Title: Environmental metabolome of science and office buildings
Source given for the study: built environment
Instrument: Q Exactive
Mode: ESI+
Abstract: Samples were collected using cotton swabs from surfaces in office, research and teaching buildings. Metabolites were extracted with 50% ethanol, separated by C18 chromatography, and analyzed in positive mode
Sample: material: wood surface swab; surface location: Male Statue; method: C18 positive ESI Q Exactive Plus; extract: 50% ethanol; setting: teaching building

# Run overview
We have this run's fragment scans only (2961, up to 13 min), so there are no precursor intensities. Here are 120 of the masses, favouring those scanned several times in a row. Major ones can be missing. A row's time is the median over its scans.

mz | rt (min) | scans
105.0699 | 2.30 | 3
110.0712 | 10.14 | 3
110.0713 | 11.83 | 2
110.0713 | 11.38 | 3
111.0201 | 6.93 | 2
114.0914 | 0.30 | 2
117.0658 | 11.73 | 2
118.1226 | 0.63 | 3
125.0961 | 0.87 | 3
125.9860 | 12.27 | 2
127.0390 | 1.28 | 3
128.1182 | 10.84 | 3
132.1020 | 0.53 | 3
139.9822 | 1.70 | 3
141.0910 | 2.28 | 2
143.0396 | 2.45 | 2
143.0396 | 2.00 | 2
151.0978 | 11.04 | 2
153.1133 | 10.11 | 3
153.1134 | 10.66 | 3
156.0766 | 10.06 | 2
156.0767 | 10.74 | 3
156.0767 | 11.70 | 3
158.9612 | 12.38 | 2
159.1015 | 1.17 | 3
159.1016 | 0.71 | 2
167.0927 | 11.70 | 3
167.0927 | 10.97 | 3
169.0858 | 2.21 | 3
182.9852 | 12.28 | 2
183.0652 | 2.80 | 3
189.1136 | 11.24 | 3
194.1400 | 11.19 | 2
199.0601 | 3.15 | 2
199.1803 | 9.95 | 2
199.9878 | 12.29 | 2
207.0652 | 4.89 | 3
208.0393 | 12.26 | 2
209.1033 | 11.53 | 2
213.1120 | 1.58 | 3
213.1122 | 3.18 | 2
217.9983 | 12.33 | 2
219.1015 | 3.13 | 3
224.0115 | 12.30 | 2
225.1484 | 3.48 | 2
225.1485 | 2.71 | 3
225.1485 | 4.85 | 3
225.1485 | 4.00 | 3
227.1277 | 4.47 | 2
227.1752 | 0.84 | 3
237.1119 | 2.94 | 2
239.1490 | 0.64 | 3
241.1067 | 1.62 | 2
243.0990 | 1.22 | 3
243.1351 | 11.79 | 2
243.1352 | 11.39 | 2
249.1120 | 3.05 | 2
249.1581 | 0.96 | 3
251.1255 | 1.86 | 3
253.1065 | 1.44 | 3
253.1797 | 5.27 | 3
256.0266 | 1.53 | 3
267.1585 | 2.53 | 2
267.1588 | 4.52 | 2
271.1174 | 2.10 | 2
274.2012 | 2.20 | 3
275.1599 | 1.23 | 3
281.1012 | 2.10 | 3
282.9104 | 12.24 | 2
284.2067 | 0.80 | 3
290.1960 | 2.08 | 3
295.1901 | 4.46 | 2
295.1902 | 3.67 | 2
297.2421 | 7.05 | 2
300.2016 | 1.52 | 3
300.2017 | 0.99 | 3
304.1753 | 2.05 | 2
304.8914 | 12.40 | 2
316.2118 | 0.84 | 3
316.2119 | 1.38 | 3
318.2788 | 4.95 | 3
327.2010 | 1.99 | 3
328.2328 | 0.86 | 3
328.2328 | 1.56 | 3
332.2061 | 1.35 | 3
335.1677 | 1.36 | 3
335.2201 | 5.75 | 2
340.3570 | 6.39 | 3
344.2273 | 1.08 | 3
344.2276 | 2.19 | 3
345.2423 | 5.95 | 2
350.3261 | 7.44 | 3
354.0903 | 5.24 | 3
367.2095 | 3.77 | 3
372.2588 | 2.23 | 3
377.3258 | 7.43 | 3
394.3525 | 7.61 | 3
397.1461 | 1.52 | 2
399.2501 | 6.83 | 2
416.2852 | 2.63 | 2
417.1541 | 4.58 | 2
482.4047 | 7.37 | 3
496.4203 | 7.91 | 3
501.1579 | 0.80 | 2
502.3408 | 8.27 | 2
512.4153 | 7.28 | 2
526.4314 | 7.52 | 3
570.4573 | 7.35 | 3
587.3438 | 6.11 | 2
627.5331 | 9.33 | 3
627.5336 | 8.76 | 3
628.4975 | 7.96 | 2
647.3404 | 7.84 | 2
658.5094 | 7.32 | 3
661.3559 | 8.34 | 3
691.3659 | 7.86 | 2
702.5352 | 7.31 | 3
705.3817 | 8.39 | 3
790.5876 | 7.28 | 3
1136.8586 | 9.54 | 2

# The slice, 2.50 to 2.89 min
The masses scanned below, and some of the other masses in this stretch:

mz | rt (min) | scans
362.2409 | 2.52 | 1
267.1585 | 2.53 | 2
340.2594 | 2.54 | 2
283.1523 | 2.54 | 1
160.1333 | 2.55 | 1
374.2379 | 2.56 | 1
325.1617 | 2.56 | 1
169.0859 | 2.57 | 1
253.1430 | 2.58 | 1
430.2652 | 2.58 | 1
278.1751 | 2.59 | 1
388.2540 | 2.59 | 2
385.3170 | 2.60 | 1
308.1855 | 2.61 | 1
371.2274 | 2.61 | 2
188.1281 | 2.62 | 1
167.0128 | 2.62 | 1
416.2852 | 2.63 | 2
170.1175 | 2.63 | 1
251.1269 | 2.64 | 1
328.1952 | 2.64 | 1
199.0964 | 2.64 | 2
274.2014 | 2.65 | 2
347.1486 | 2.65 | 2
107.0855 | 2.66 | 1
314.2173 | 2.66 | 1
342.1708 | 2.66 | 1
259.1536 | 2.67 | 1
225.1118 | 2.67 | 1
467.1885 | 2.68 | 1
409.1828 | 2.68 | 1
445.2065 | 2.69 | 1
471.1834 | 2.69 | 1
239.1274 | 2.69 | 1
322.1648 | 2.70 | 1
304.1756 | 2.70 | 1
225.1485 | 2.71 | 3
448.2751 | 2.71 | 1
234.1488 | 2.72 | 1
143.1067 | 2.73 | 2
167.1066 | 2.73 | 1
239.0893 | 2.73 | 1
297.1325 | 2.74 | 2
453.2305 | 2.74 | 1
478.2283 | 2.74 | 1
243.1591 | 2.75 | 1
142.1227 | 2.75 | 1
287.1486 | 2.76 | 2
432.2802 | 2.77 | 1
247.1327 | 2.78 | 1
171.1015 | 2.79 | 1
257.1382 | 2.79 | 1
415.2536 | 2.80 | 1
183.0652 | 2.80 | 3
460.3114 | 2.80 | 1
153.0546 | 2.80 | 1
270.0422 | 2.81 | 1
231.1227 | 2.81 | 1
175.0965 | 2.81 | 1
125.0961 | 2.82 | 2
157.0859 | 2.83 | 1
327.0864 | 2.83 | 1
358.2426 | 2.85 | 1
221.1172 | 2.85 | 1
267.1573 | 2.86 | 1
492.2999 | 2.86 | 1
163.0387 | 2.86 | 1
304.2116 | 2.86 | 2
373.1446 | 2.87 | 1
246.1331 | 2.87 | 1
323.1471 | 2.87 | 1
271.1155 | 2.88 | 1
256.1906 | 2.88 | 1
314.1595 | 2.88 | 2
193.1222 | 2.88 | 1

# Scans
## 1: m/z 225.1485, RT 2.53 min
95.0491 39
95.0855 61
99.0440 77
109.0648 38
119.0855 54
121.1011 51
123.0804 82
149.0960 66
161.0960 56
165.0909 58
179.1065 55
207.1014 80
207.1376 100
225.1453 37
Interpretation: C13H21O3+; most likely C13H20O3 as [M+H]+. No structure assigned.
Peak formulas, by exact mass: m/z 207.1376 C13H19O2+ loss of H2O; m/z 179.1065 C11H15O2+ loss of C2H6O; m/z 165.0909 C10H13O2+ loss of C3H8O; m/z 161.0960 C11H13O+; m/z 149.0960 C10H13O+ loss of C3H8O2; m/z 123.0804 C8H11O+; m/z 121.1011 C9H13+; m/z 119.0855 C9H11+; m/z 109.0648 C7H9O+; m/z 99.0440 C5H7O2+; m/z 95.0855 C7H11+; m/z 95.0491 C6H7O+

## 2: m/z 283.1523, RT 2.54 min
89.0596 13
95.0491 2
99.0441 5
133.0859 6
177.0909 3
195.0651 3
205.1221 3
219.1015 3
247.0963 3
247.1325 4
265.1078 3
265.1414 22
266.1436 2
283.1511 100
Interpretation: Neutral losses: H2O to 265.1414. Small ions: 133.0859 C6H13O3+, 99.0441 C5H7O2+, 95.0491 C6H7O+, 89.0596 C4H9O2+. Often a marker: 133.0859 (polyethylene glycol unit), 89.0596 (polyethylene glycol unit); isomers are possible.

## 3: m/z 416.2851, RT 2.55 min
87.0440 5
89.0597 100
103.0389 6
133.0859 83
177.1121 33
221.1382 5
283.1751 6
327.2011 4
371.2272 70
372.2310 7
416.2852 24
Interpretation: C18H42NO9+; most likely C18H38O9 as [M+NH4]+. No structure assigned.
Structure candidates for C18H38O9 [M+NH4]+, most likely first: 3,6,9,12,15,18,21,24-octaoxahexacosan-1-ol, CCOCCOCCOCCOCCOCCOCCOCCOCCO, p=0.41; none of these, p=0.59
Peak formulas, by exact mass: m/z 416.2852 precursor; m/z 371.2272 C16H35O9+ loss of C2H7N; m/z 327.2011 C14H31O8+ loss of C4H11NO; m/z 283.1751 C12H27O7+; m/z 221.1382 C10H21O5+; m/z 177.1121 C8H17O4+; m/z 133.0859 C6H13O3+; m/z 103.0389 C4H7O3+; m/z 89.0597 C4H9O2+; m/z 87.0440 C4H7O2+

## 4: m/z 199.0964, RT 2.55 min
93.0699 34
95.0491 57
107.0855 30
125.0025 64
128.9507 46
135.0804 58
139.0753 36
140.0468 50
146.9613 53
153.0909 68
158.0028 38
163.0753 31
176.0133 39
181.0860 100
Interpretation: C10H15O4+; most likely C10H14O4 as [M+H]+. No structure assigned. A better scan would help confirm this.
Peak formulas, by exact mass: m/z 181.0860 C10H13O3+ loss of H2O; m/z 163.0753 C10H11O2+ loss of 2 H2O; m/z 153.0909 C9H13O2+ loss of CH2O2; m/z 140.0468 C7H8O3+•; m/z 139.0753 C8H11O2+ loss of C2H4O2; m/z 135.0804 C9H11O+ loss of CH2O2 + H2O; m/z 107.0855 C8H11+ loss of C2H4O4; m/z 95.0491 C6H7O+; m/z 93.0699 C7H9+

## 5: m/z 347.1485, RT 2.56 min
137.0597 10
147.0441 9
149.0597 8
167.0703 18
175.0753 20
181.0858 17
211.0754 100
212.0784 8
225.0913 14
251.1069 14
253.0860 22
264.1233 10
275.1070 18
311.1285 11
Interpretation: [M+H]+ of C19H22O6; a weak lead is Oc1ccc2cc1-c1cc(ccc1O)CC(O)C(O)CC(O)C(O)C2 or something close to it.
Structure candidates for C19H22O6 [M+H]+, most likely first: Oc1ccc2cc1-c1cc(ccc1O)CC(O)C(O)CC(O)C(O)C2, p=0.35; Oc1ccc2cc1-c1cc(ccc1O)CC(O)C(O)C(O)CC(O)C2, p=0.08; none of these, p=0.57
Peak formulas, by exact mass: m/z 311.1285 C19H19O4+ loss of 2 H2O; m/z 275.1070 C19H15O2+; m/z 253.0860 C16H13O3+; m/z 251.1069 C17H15O2+; m/z 225.0913 C15H13O2+; m/z 211.0754 C14H11O2+; m/z 181.0858 C10H13O3+; m/z 175.0753 C11H11O2+; m/z 167.0703 C9H11O3+; m/z 149.0597 C9H9O2+; m/z 147.0441 C9H7O2+; m/z 137.0597 C8H9O2+

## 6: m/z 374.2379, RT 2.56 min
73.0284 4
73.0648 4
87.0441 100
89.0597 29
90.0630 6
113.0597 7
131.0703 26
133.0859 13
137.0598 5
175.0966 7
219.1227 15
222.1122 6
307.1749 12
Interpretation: Small ions: 133.0859 C6H13O3+, 131.0703 C6H11O3+, 113.0597 C6H9O2+, 89.0597 C4H9O2+, 87.0441 C4H7O2+. Often a marker: 89.0597 (polyethylene glycol unit); isomers are possible.

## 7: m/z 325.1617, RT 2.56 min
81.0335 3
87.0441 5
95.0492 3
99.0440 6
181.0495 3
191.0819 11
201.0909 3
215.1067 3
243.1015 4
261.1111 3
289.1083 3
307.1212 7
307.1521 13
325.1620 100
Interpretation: Ion formula probably C15H26NaO6+.
Peak formulas, by exact mass: m/z 325.1620 precursor; m/z 307.1521 C15H24NaO5+ loss of H2O; m/z 215.1067 C14H15O2+; m/z 201.0909 C13H13O2+; m/z 99.0440 C5H7O2+; m/z 95.0492 C6H7O+; m/z 87.0441 C4H7O2+; m/z 81.0335 C5H5O+

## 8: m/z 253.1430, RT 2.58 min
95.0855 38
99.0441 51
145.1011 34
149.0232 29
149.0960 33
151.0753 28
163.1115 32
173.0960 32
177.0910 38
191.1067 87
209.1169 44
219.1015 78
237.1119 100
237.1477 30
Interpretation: Ion formula probably C14H21O4+. A better scan would help confirm this.
Peak formulas, by exact mass: m/z 237.1119 C13H17O4+ loss of CH4; m/z 219.1015 C13H15O3+; m/z 209.1169 C12H17O3+ loss of C2H4O; m/z 191.1067 C12H15O2+ loss of C2H6O2; m/z 177.0910 C11H13O2+ loss of C3H8O2; m/z 173.0960 C12H13O+; m/z 163.1115 C11H15O+ loss of C3H6O3; m/z 151.0753 C9H11O2+; m/z 149.0960 C10H13O+; m/z 145.1011 C11H13+; m/z 99.0441 C5H7O2+; m/z 95.0855 C7H11+

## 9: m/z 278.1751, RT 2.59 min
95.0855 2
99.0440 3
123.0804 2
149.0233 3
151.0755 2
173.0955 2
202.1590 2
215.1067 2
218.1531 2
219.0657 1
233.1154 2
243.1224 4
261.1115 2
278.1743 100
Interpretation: C16H24NO3+; most likely C16H23NO3 as [M+H]+. No structure assigned.
Peak formulas, by exact mass: m/z 278.1743 precursor; m/z 218.1531 C14H20NO+ loss of C2H4O2; m/z 215.1067 C14H15O2+; m/z 202.1590 C14H20N+ loss of C2H4O3; m/z 173.0955 C12H13O+; m/z 151.0755 C9H11O2+; m/z 149.0233 C8H5O3+; m/z 123.0804 C8H11O+; m/z 99.0440 C5H7O2+; m/z 95.0855 C7H11+

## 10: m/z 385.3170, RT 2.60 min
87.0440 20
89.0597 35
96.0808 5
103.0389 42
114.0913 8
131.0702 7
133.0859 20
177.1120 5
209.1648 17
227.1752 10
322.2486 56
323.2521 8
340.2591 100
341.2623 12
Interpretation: Neutral losses: C2H7N to 340.2591. Small ions: 133.0859 C6H13O3+, 131.0702 C6H11O3+, 114.0913 C6H12NO+, 103.0389 C4H7O3+, 89.0597 C4H9O2+, 87.0440 C4H7O2+. Often a marker: 133.0859 (polyethylene glycol unit), 89.0597 (polyethylene glycol unit); isomers are possible.

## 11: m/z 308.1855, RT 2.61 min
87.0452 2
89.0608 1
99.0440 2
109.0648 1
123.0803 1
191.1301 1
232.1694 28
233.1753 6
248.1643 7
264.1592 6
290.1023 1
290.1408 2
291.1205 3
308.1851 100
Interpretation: The ion is C17H26NO4+.
Structure candidates for C17H25NO4 [M+H]+, most likely first: CC(C)(C)c1cc(C=NOCC(=O)O)cc(C(C)(C)C)c1O, p=0.19; none of these, p=0.81
Peak formulas, by exact mass: m/z 308.1851 precursor; m/z 264.1592 C15H22NO3+ loss of C2H4O; m/z 248.1643 C15H22NO2+ loss of C2H4O2; m/z 232.1694 C15H22NO+ loss of C2H4O3; m/z 123.0803 C8H11O+; m/z 109.0648 C7H9O+; m/z 99.0440 C5H7O2+

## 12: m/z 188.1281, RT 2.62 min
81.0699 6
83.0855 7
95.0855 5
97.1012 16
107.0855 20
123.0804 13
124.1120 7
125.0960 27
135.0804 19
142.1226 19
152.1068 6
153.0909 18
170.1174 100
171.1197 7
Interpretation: Tentatively 9-amino-9-oxononanoic acid, NC(=O)CCCCCCCC(=O)O (C9H17NO3, [M+H]+).
Structure candidates for C9H17NO3 [M+H]+, most likely first: 9-amino-9-oxononanoic acid, NC(=O)CCCCCCCC(=O)O, p=0.51; 8-amino-7-oxononanoic acid, CC(N)C(=O)CCCCCC(=O)O, p=0.07; 8-amino-2-methyl-8-oxooctanoic acid, CC(CCCCCC(N)=O)C(=O)O, p=0.05; none of these, p=0.37
Peak formulas, by exact mass: m/z 170.1174 C9H16NO2+ loss of H2O; m/z 153.0909 C9H13O2+ loss of H2O + NH3; m/z 152.1068 C9H14NO+ loss of 2 H2O; m/z 142.1226 C8H16NO+ loss of CH2O2; m/z 135.0804 C9H11O+ loss of 2 H2O + NH3; m/z 125.0960 C8H13O+ loss of CH5NO2; m/z 124.1120 C8H14N+ loss of CH2O2 + H2O; m/z 123.0804 C8H11O+; m/z 107.0855 C8H11+; m/z 97.1012 C7H13+ loss of C2H5NO3; m/z 95.0855 C7H11+ loss of C2H7NO3; m/z 83.0855 C6H11+; m/z 81.0699 C6H9+

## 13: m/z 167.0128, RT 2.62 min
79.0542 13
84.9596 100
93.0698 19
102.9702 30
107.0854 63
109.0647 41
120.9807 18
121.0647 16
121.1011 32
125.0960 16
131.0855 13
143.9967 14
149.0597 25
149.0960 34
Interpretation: Likely inorganic or metal-containing ion. A better scan would help confirm this.

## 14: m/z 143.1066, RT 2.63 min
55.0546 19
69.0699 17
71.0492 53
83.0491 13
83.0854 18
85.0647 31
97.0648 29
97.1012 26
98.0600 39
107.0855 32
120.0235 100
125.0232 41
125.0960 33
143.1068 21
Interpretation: The ion is C8H15O2+.
Peak formulas, by exact mass: m/z 143.1068 precursor; m/z 125.0960 C8H13O+ loss of H2O; m/z 107.0855 C8H11+ loss of 2 H2O; m/z 97.1012 C7H13+ loss of CH2O2; m/z 97.0648 C6H9O+ loss of C2H6O; m/z 85.0647 C5H9O+ loss of C3H6O; m/z 83.0854 C6H11+ loss of C2H4O2; m/z 83.0491 C5H7O+ loss of C3H8O; m/z 71.0492 C4H7O+ loss of C4H8O; m/z 69.0699 C5H9+ loss of C3H6O2; m/z 55.0546 C4H7+ loss of C4H8O2

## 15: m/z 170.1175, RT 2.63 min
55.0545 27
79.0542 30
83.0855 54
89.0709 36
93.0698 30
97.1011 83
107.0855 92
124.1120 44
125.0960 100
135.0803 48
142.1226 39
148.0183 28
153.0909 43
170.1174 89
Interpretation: Appears at about the same time as scan 12, and the two masses fit one molecule, C9H17NO3, as [M+H]+ there and [M+H-H2O]+ here. So this ion is probably C9H16NO2+.
Peak formulas, by exact mass: m/z 170.1174 precursor; m/z 153.0909 C9H13O2+ loss of NH3; m/z 142.1226 C8H16NO+ loss of CO; m/z 135.0803 C9H11O+ loss of H2O + NH3; m/z 125.0960 C8H13O+ loss of CH3NO; m/z 124.1120 C8H14N+ loss of CH2O2; m/z 107.0855 C8H11+ loss of CH5NO2; m/z 97.1011 C7H13+ loss of C2H3NO2; m/z 93.0698 C7H9+ loss of C2H7NO2; m/z 83.0855 C6H11+ loss of C3H5NO2; m/z 79.0542 C6H7+ loss of C3H9NO2; m/z 55.0545 C4H7+

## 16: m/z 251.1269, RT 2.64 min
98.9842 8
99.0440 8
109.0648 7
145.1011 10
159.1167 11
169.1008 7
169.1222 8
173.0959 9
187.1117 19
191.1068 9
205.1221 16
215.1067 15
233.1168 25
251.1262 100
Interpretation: The ion is C14H19O4+.
Peak formulas, by exact mass: m/z 251.1262 precursor; m/z 233.1168 C14H17O3+ loss of H2O; m/z 215.1067 C14H15O2+ loss of 2 H2O; m/z 205.1221 C13H17O2+ loss of CH2O2; m/z 191.1068 C12H15O2+ loss of C2H4O2; m/z 187.1117 C13H15O+ loss of CH2O2 + H2O; m/z 173.0959 C12H13O+ loss of C2H6O3; m/z 169.1222 C10H17O2+ loss of C4H2O2; m/z 169.1008 C13H13+; m/z 159.1167 C12H15+ loss of C2H4O4; m/z 145.1011 C11H13+; m/z 109.0648 C7H9O+; m/z 99.0440 C5H7O2+

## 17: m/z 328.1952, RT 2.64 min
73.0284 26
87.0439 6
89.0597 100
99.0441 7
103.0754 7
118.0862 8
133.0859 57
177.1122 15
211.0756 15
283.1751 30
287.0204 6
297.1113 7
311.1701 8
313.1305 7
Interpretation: Likely O=COCCOCCOCCOCCOCCOCCO (C13H26O8, [M+NH4]+).
Structure candidates for C13H26O8 [M+NH4]+, most likely first: O=COCCOCCOCCOCCOCCOCCO, p=0.71; none of these, p=0.29
Peak formulas, by exact mass: m/z 311.1701 C13H27O8+ loss of NH3; m/z 283.1751 C12H27O7+ loss of CH3NO; m/z 177.1122 C8H17O4+ (piece *CCOCCOCCOCCO); m/z 133.0859 C6H13O3+ (piece *CCOCCOCCO); m/z 103.0754 C5H11O2+; m/z 99.0441 C5H7O2+; m/z 89.0597 C4H9O2+ (piece *CCOCCO); m/z 87.0439 C4H7O2+; m/z 73.0284 C3H5O2+

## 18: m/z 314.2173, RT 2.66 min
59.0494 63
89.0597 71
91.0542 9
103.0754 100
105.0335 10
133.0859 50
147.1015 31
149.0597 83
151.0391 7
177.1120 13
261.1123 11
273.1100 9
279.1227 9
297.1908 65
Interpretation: Tentatively hexaethylene glycol monomethyl ether, COCCOCCOCCOCCOCCOCCO (C13H28O7, [M+NH4]+).
Structure candidates for C13H28O7 [M+NH4]+, most likely first: hexaethylene glycol monomethyl ether, COCCOCCOCCOCCOCCOCCO, p=0.68; none of these, p=0.32
Peak formulas, by exact mass: m/z 297.1908 C13H29O7+ loss of NH3; m/z 149.0597 C9H9O2+; m/z 147.1015 C7H15O3+; m/z 133.0859 C6H13O3+; m/z 105.0335 C7H5O+; m/z 103.0754 C5H11O2+; m/z 91.0542 C7H7+; m/z 89.0597 C4H9O2+; m/z 59.0494 C3H7O+

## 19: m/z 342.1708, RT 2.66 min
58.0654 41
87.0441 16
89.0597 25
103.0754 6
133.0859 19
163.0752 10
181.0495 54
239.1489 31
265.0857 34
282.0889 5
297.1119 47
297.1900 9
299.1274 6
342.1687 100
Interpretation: C20H24NO4+; most likely C20H24NO4 as [M]+. No structure assigned.
Peak formulas, by exact mass: m/z 342.1687 precursor; m/z 299.1274 C18H19O4+ loss of C2H5N; m/z 297.1119 C18H17O4+ loss of C2H7N; m/z 265.0857 C17H13O3+; m/z 181.0495 C9H9O4+; m/z 163.0752 C10H11O2+; m/z 103.0754 C5H11O2+; m/z 87.0441 C4H7O2+; m/z 58.0654 C3H8N+

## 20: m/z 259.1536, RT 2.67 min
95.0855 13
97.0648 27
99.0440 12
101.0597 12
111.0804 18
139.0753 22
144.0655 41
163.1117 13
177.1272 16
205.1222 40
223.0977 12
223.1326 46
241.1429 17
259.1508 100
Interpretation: Neutral losses: H2O to 241.1429, 2 H2O to 223.1326, 3 H2O to 205.1222. Small ions: 139.0753 C8H11O2+, 111.0804 C7H11O+, 101.0597 C5H9O2+, 99.0440 C5H7O2+, 97.0648 C6H9O+, 95.0855 C7H11+.

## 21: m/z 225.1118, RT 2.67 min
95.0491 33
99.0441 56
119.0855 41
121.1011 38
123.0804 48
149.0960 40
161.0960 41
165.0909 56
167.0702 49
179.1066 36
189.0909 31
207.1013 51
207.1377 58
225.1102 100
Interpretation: Neutral losses: H2O to 207.1013, CH2O2 to 179.1066, C2H4O2 to 165.0909, CH2O2 + H2O to 161.0960. Small ions: 149.0960 C10H13O+, 123.0804 C8H11O+, 121.1011 C9H13+, 119.0855 C9H11+, 99.0441 C5H7O2+, 95.0491 C6H7O+.

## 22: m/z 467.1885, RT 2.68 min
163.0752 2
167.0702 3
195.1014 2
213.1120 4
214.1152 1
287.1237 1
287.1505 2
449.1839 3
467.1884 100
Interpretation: C21H32NaO10+; most likely C21H32O10 as [M+Na]+. No structure assigned.
Peak formulas, by exact mass: m/z 467.1884 precursor; m/z 213.1120 C11H17O4+; m/z 195.1014 C11H15O3+; m/z 167.0702 C9H11O3+; m/z 163.0752 C10H11O2+

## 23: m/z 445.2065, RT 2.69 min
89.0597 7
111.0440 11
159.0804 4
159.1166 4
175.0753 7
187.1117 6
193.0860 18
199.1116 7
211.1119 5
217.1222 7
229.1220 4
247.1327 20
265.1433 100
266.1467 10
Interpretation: Comes out with scan 22, and the two masses fit one molecule, C21H32O10, as [M+Na]+ there and [M+H]+ here. Level 2: C21H32O10 | [M+H]+ | CC(C=CC1(O)C2(C)COC1(C)CC(OC1OC(CO)C(O)C(O)C1O)C2)=CC(=O)O Regioisomers cannot be ruled out by MS2.
Peak formulas, by exact mass: m/z 265.1433 C15H21O4+; m/z 247.1327 C15H19O3+; m/z 229.1220 C15H17O2+; m/z 217.1222 C14H17O2+; m/z 211.1119 C15H15O+; m/z 199.1116 C14H15O+; m/z 193.0860 C11H13O3+; m/z 187.1117 C13H15O+; m/z 175.0753 C11H11O2+; m/z 159.1166 C12H15+; m/z 159.0804 C11H11O+; m/z 111.0440 C6H7O2+

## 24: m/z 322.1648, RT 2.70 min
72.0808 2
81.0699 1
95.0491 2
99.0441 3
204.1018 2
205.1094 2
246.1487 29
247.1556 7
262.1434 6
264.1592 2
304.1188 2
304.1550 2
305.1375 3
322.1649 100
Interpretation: The ion is C17H24NO5+.
Peak formulas, by exact mass: m/z 322.1649 precursor; m/z 305.1375 C17H21O5+ loss of NH3; m/z 304.1550 C17H22NO4+ loss of H2O; m/z 264.1592 C15H22NO3+ loss of C2H2O2; m/z 262.1434 C15H20NO3+ loss of C2H4O2; m/z 247.1556 C15H21NO2+•; m/z 246.1487 C15H20NO2+ loss of C2H4O3; m/z 204.1018 C12H14NO2+; m/z 99.0441 C5H7O2+; m/z 95.0491 C6H7O+; m/z 81.0699 C6H9+; m/z 72.0808 C4H10N+

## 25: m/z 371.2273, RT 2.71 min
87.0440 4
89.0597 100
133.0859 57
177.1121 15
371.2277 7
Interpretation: The ion is C16H35O9+. Class: Organooxygen compounds.
Peak formulas, by exact mass: m/z 371.2277 precursor; m/z 177.1121 C8H17O4+; m/z 133.0859 C6H13O3+; m/z 89.0597 C4H9O2+; m/z 87.0440 C4H7O2+

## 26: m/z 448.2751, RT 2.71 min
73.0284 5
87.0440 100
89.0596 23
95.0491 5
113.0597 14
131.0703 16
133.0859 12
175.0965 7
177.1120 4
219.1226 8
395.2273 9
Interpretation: Ion formula probably C18H42NO11+.
Peak formulas, by exact mass: m/z 395.2273 C18H35O9+ loss of 2 H2O + NH3; m/z 219.1226 C10H19O5+; m/z 177.1120 C8H17O4+; m/z 175.0965 C8H15O4+; m/z 133.0859 C6H13O3+; m/z 131.0703 C6H11O3+; m/z 113.0597 C6H9O2+; m/z 95.0491 C6H7O+; m/z 89.0596 C4H9O2+; m/z 87.0440 C4H7O2+; m/z 73.0284 C3H5O2+

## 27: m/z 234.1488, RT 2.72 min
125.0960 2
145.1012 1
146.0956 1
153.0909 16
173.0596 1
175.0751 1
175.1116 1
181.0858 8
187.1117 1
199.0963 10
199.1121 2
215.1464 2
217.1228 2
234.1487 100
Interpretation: Ion formula probably C14H20NO2+.
Peak formulas, by exact mass: m/z 234.1487 precursor; m/z 217.1228 C14H17O2+ loss of NH3; m/z 199.1121 C14H15O+ loss of H2O + NH3; m/z 187.1117 C13H15O+ loss of CH5NO; m/z 175.1116 C12H15O+ loss of C2H5NO; m/z 175.0751 C11H11O2+ loss of C3H9N; m/z 153.0909 C9H13O2+ loss of C5H7N; m/z 146.0956 C10H12N+ loss of C4H8O2; m/z 145.1012 C11H13+ loss of C3H7NO2; m/z 125.0960 C8H13O+

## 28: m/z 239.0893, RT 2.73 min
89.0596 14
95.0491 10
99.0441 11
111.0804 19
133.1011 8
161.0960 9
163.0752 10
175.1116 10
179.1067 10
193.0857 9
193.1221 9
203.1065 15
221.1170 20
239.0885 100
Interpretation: C10H16NaO5+; most likely C10H16O5 as [M+Na]+. No structure assigned. A better scan would help confirm this.
Peak formulas, by exact mass: m/z 239.0885 precursor; m/z 163.0752 C10H11O2+; m/z 111.0804 C7H11O+; m/z 99.0441 C5H7O2+; m/z 95.0491 C6H7O+; m/z 89.0596 C4H9O2+

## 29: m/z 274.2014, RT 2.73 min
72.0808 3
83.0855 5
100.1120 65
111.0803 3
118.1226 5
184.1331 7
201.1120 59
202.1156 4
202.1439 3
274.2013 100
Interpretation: Ion formula probably C14H28NO4+.
Peak formulas, by exact mass: m/z 274.2013 precursor; m/z 202.1439 C10H20NO3+ loss of C4H8O; m/z 201.1120 C10H17O4+ loss of C4H11N; m/z 184.1331 C10H18NO2+ loss of C4H10O2; m/z 118.1226 C6H16NO+; m/z 111.0803 C7H11O+; m/z 100.1120 C6H14N+; m/z 83.0855 C6H11+; m/z 72.0808 C4H10N+

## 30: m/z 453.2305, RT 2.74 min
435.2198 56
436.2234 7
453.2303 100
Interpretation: Ion formula probably C18H38NaO11+. Another ion of the same compound would help confirm this.
Peak formulas, by exact mass: m/z 453.2303 precursor; m/z 435.2198 C18H36NaO10+ loss of H2O

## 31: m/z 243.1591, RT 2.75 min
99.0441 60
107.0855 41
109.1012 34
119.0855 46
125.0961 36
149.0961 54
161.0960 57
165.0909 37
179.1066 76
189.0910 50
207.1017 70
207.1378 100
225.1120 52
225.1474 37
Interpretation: C13H23O4+; most likely C13H22O4 as [M+H]+. No structure assigned.
Peak formulas, by exact mass: m/z 207.1378 C13H19O2+ loss of 2 H2O; m/z 179.1066 C11H15O2+; m/z 165.0909 C10H13O2+; m/z 161.0960 C11H13O+; m/z 149.0961 C10H13O+; m/z 125.0961 C8H13O+; m/z 119.0855 C9H11+; m/z 109.1012 C8H13+; m/z 107.0855 C8H11+; m/z 99.0441 C5H7O2+

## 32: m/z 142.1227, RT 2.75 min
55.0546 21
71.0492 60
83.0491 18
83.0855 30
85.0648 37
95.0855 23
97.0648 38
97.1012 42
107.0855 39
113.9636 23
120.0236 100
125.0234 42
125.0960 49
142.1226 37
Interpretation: The ion is C8H16NO+.
Peak formulas, by exact mass: m/z 142.1226 precursor; m/z 125.0960 C8H13O+ loss of NH3; m/z 107.0855 C8H11+ loss of H2O + NH3; m/z 97.1012 C7H13+ loss of CH3NO; m/z 97.0648 C6H9O+ loss of C2H7N; m/z 95.0855 C7H11+ loss of CH5NO; m/z 85.0648 C5H9O+ loss of C3H7N; m/z 83.0855 C6H11+ loss of C2H5NO; m/z 83.0491 C5H7O+ loss of C3H9N; m/z 71.0492 C4H7O+ loss of C4H9N; m/z 55.0546 C4H7+ loss of C4H9NO

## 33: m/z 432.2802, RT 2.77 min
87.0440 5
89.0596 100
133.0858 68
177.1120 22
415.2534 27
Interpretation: Likely Nonaethylene glycol, OCCOCCOCCOCCOCCOCCOCCOCCOCCO (C18H38O10, [M+NH4]+). Class: Organooxygen compounds.
Structure candidates for C18H38O10 [M+NH4]+, most likely first: Nonaethylene glycol, OCCOCCOCCOCCOCCOCCOCCOCCOCCO, p=0.88; none of these, p=0.12
Peak formulas, by exact mass: m/z 415.2534 C18H39O10+ loss of NH3; m/z 177.1120 C8H17O4+ (piece *CCOCCOCCOCCO); m/z 133.0858 C6H13O3+ (piece *CCOCCOCCO); m/z 89.0596 C4H9O2+ (piece *CCOCCO); m/z 87.0440 C4H7O2+

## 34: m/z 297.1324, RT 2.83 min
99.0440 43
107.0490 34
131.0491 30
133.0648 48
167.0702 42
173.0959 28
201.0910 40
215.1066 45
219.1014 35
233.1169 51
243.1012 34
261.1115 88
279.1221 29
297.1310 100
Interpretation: Ion formula probably C15H21O6+.
Peak formulas, by exact mass: m/z 297.1310 precursor; m/z 279.1221 C15H19O5+ loss of H2O; m/z 261.1115 C15H17O4+ loss of 2 H2O; m/z 243.1012 C15H15O3+ loss of 3 H2O; m/z 233.1169 C14H17O3+ loss of CH2O2 + H2O; m/z 219.1014 C13H15O3+ loss of C2H6O3; m/z 215.1066 C14H15O2+; m/z 201.0910 C13H13O2+; m/z 173.0959 C12H13O+; m/z 167.0702 C9H11O3+; m/z 133.0648 C9H9O+; m/z 131.0491 C9H7O+; m/z 107.0490 C7H7O+; m/z 99.0440 C5H7O2+

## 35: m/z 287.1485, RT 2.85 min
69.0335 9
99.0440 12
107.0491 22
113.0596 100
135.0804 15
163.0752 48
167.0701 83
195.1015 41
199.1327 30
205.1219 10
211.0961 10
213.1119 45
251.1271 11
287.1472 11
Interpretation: Ion formula probably C14H23O6+.
Structure candidates for C14H22O6 [M+H]+, most likely first: C=C(C)C(=O)OCCOCCOCCOC(=O)C(=C)C, p=0.11; none of these, p=0.89
Peak formulas, by exact mass: m/z 287.1472 precursor; m/z 251.1271 C14H19O4+ loss of 2 H2O; m/z 213.1119 C11H17O4+ loss of C3H6O2; m/z 211.0961 C11H15O4+ loss of C3H8O2; m/z 205.1219 C13H17O2+; m/z 199.1327 C11H19O3+ loss of C3H4O3; m/z 195.1015 C11H15O3+ loss of C3H8O3; m/z 167.0701 C9H11O3+; m/z 135.0804 C9H11O+; m/z 113.0596 C6H9O2+; m/z 107.0491 C7H7O+; m/z 99.0440 C5H7O2+; m/z 69.0335 C4H5O+

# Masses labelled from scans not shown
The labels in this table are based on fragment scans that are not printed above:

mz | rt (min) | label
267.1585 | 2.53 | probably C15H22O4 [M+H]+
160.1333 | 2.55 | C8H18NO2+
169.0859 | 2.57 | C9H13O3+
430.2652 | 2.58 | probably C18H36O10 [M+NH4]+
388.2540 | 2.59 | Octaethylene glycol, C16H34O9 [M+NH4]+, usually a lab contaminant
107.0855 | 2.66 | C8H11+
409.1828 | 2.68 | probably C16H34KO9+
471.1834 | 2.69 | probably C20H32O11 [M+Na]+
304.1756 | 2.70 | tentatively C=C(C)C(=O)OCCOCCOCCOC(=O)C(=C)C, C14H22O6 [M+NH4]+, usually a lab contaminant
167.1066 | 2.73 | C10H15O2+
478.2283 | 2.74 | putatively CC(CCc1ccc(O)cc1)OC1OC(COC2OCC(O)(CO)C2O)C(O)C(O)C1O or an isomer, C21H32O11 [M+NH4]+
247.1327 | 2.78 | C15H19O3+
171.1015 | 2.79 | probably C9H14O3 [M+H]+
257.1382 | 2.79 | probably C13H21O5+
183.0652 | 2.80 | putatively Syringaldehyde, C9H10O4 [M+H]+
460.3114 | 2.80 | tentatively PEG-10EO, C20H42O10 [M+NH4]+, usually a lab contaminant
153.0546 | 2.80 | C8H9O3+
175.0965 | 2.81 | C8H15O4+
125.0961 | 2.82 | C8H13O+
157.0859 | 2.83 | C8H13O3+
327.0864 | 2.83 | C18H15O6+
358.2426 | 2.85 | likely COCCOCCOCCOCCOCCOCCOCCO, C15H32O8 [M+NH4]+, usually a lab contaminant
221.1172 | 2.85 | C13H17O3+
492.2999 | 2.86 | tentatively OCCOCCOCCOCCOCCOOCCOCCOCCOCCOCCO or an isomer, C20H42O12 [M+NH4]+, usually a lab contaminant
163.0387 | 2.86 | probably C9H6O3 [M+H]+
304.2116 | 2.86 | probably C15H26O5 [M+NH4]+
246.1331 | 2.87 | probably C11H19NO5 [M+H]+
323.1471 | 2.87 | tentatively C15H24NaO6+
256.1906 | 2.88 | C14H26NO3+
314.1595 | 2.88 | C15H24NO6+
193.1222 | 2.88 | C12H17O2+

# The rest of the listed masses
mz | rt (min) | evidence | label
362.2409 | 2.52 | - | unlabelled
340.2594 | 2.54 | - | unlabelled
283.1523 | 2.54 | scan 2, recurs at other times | unlabelled (perhaps background, or a peak's tail)
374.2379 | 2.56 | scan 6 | unlabelled
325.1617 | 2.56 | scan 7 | tentatively C15H26NaO6+
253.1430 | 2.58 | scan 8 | tentatively C14H21O4+
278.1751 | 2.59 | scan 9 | probably C16H23NO3 [M+H]+
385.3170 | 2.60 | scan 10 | unlabelled
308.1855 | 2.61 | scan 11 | C17H26NO4+
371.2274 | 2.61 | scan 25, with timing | probably [M+H]+ of the molecule that gives 388.2540 (Octaethylene glycol), usually a lab contaminant
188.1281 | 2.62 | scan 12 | tentatively 9-amino-9-oxononanoic acid, C9H17NO3 [M+H]+
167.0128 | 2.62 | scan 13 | probably an inorganic or metal-containing ion
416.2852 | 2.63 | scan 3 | probably C18H38O9 [M+NH4]+, in a PEG-type series, so probably a contaminant
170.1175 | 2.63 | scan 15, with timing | probably [M+H-H2O]+ of the molecule that gives 188.1281 (tentatively 9-amino-9-oxononanoic acid)
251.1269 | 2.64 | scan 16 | C14H19O4+
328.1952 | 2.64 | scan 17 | likely O=COCCOCCOCCOCCOCCOCCO, C13H26O8 [M+NH4]+, usually a lab contaminant
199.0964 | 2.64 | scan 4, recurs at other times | probably C10H14O4 [M+H]+ (perhaps background, or a peak's tail)
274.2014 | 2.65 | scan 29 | tentatively C14H28NO4+
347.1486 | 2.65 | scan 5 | tentatively Oc1ccc2cc1-c1cc(ccc1O)CC(O)C(O)CC(O)C(O)C2 or an isomer, C19H22O6 [M+H]+
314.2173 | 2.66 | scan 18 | tentatively hexaethylene glycol monomethyl ether, C13H28O7 [M+NH4]+, usually a lab contaminant
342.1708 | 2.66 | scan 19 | probably C20H24NO4 [M]+
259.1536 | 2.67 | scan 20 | unlabelled
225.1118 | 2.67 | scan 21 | unlabelled
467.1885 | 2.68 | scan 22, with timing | probably [M+Na]+ of the molecule that gives 445.2065 (C21H32O10)
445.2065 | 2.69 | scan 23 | putatively CC(C=CC1(O)C2(C)COC1(C)CC(OC1OC(CO)C(O)C(O)C1O)C2)=CC(=O)O or an isomer, C21H32O10 [M+H]+
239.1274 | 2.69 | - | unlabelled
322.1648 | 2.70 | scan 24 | C17H24NO5+
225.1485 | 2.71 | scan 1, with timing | probably [M+H-H2O]+ of the molecule that gives 243.1591 (C13H22O4)
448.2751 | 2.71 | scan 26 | tentatively C18H42NO11+, in a PEG-type series, so probably a contaminant
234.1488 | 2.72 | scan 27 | tentatively C14H20NO2+
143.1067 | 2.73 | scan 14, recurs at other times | C8H15O2+ (perhaps background, or a peak's tail)
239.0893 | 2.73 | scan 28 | probably C10H16O5 [M+Na]+
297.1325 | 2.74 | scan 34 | tentatively C15H21O6+
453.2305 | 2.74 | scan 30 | tentatively C18H38NaO11+
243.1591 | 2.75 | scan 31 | probably C13H22O4 [M+H]+
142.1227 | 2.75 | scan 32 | C8H16NO+
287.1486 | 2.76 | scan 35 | tentatively C14H23O6+
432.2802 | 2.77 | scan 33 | likely Nonaethylene glycol, C18H38O10 [M+NH4]+, usually a lab contaminant
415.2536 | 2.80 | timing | probably [M+H]+ of the molecule that gives 432.2802 (likely Nonaethylene glycol), usually a lab contaminant
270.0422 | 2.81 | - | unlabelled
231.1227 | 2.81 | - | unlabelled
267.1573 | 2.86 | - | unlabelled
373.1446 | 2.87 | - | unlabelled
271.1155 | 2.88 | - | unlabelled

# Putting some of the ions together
- At 2.59 min, 2 masses probably come from one molecule, Octaethylene glycol (C16H34O9), usually a lab contaminant: 388.2540 [M+NH4]+ and 371.2274 [M+H]+.
- At 2.62 min, 2 masses probably come from one molecule, tentatively 9-amino-9-oxononanoic acid (C9H17NO3): 188.1281 [M+H]+ and 170.1175 [M+H-H2O]+.
- At 2.69 min, 2 masses probably come from one molecule, putatively CC(C=CC1(O)C2(C)COC1(C)CC(OC1OC(CO)C(O)C(O)C1O)C2)=CC(=O)O or an isomer (C21H32O10): 445.2065 [M+H]+ and 467.1885 [M+Na]+.
- At 2.75 min, 2 masses probably come from one molecule, C13H22O4: 243.1591 [M+H]+ and 225.1485 [M+H-H2O]+.
- At 2.77 min, 2 masses probably come from one molecule, likely Nonaethylene glycol (C18H38O10), usually a lab contaminant: 432.2802 [M+NH4]+ and 415.2536 [M+H]+.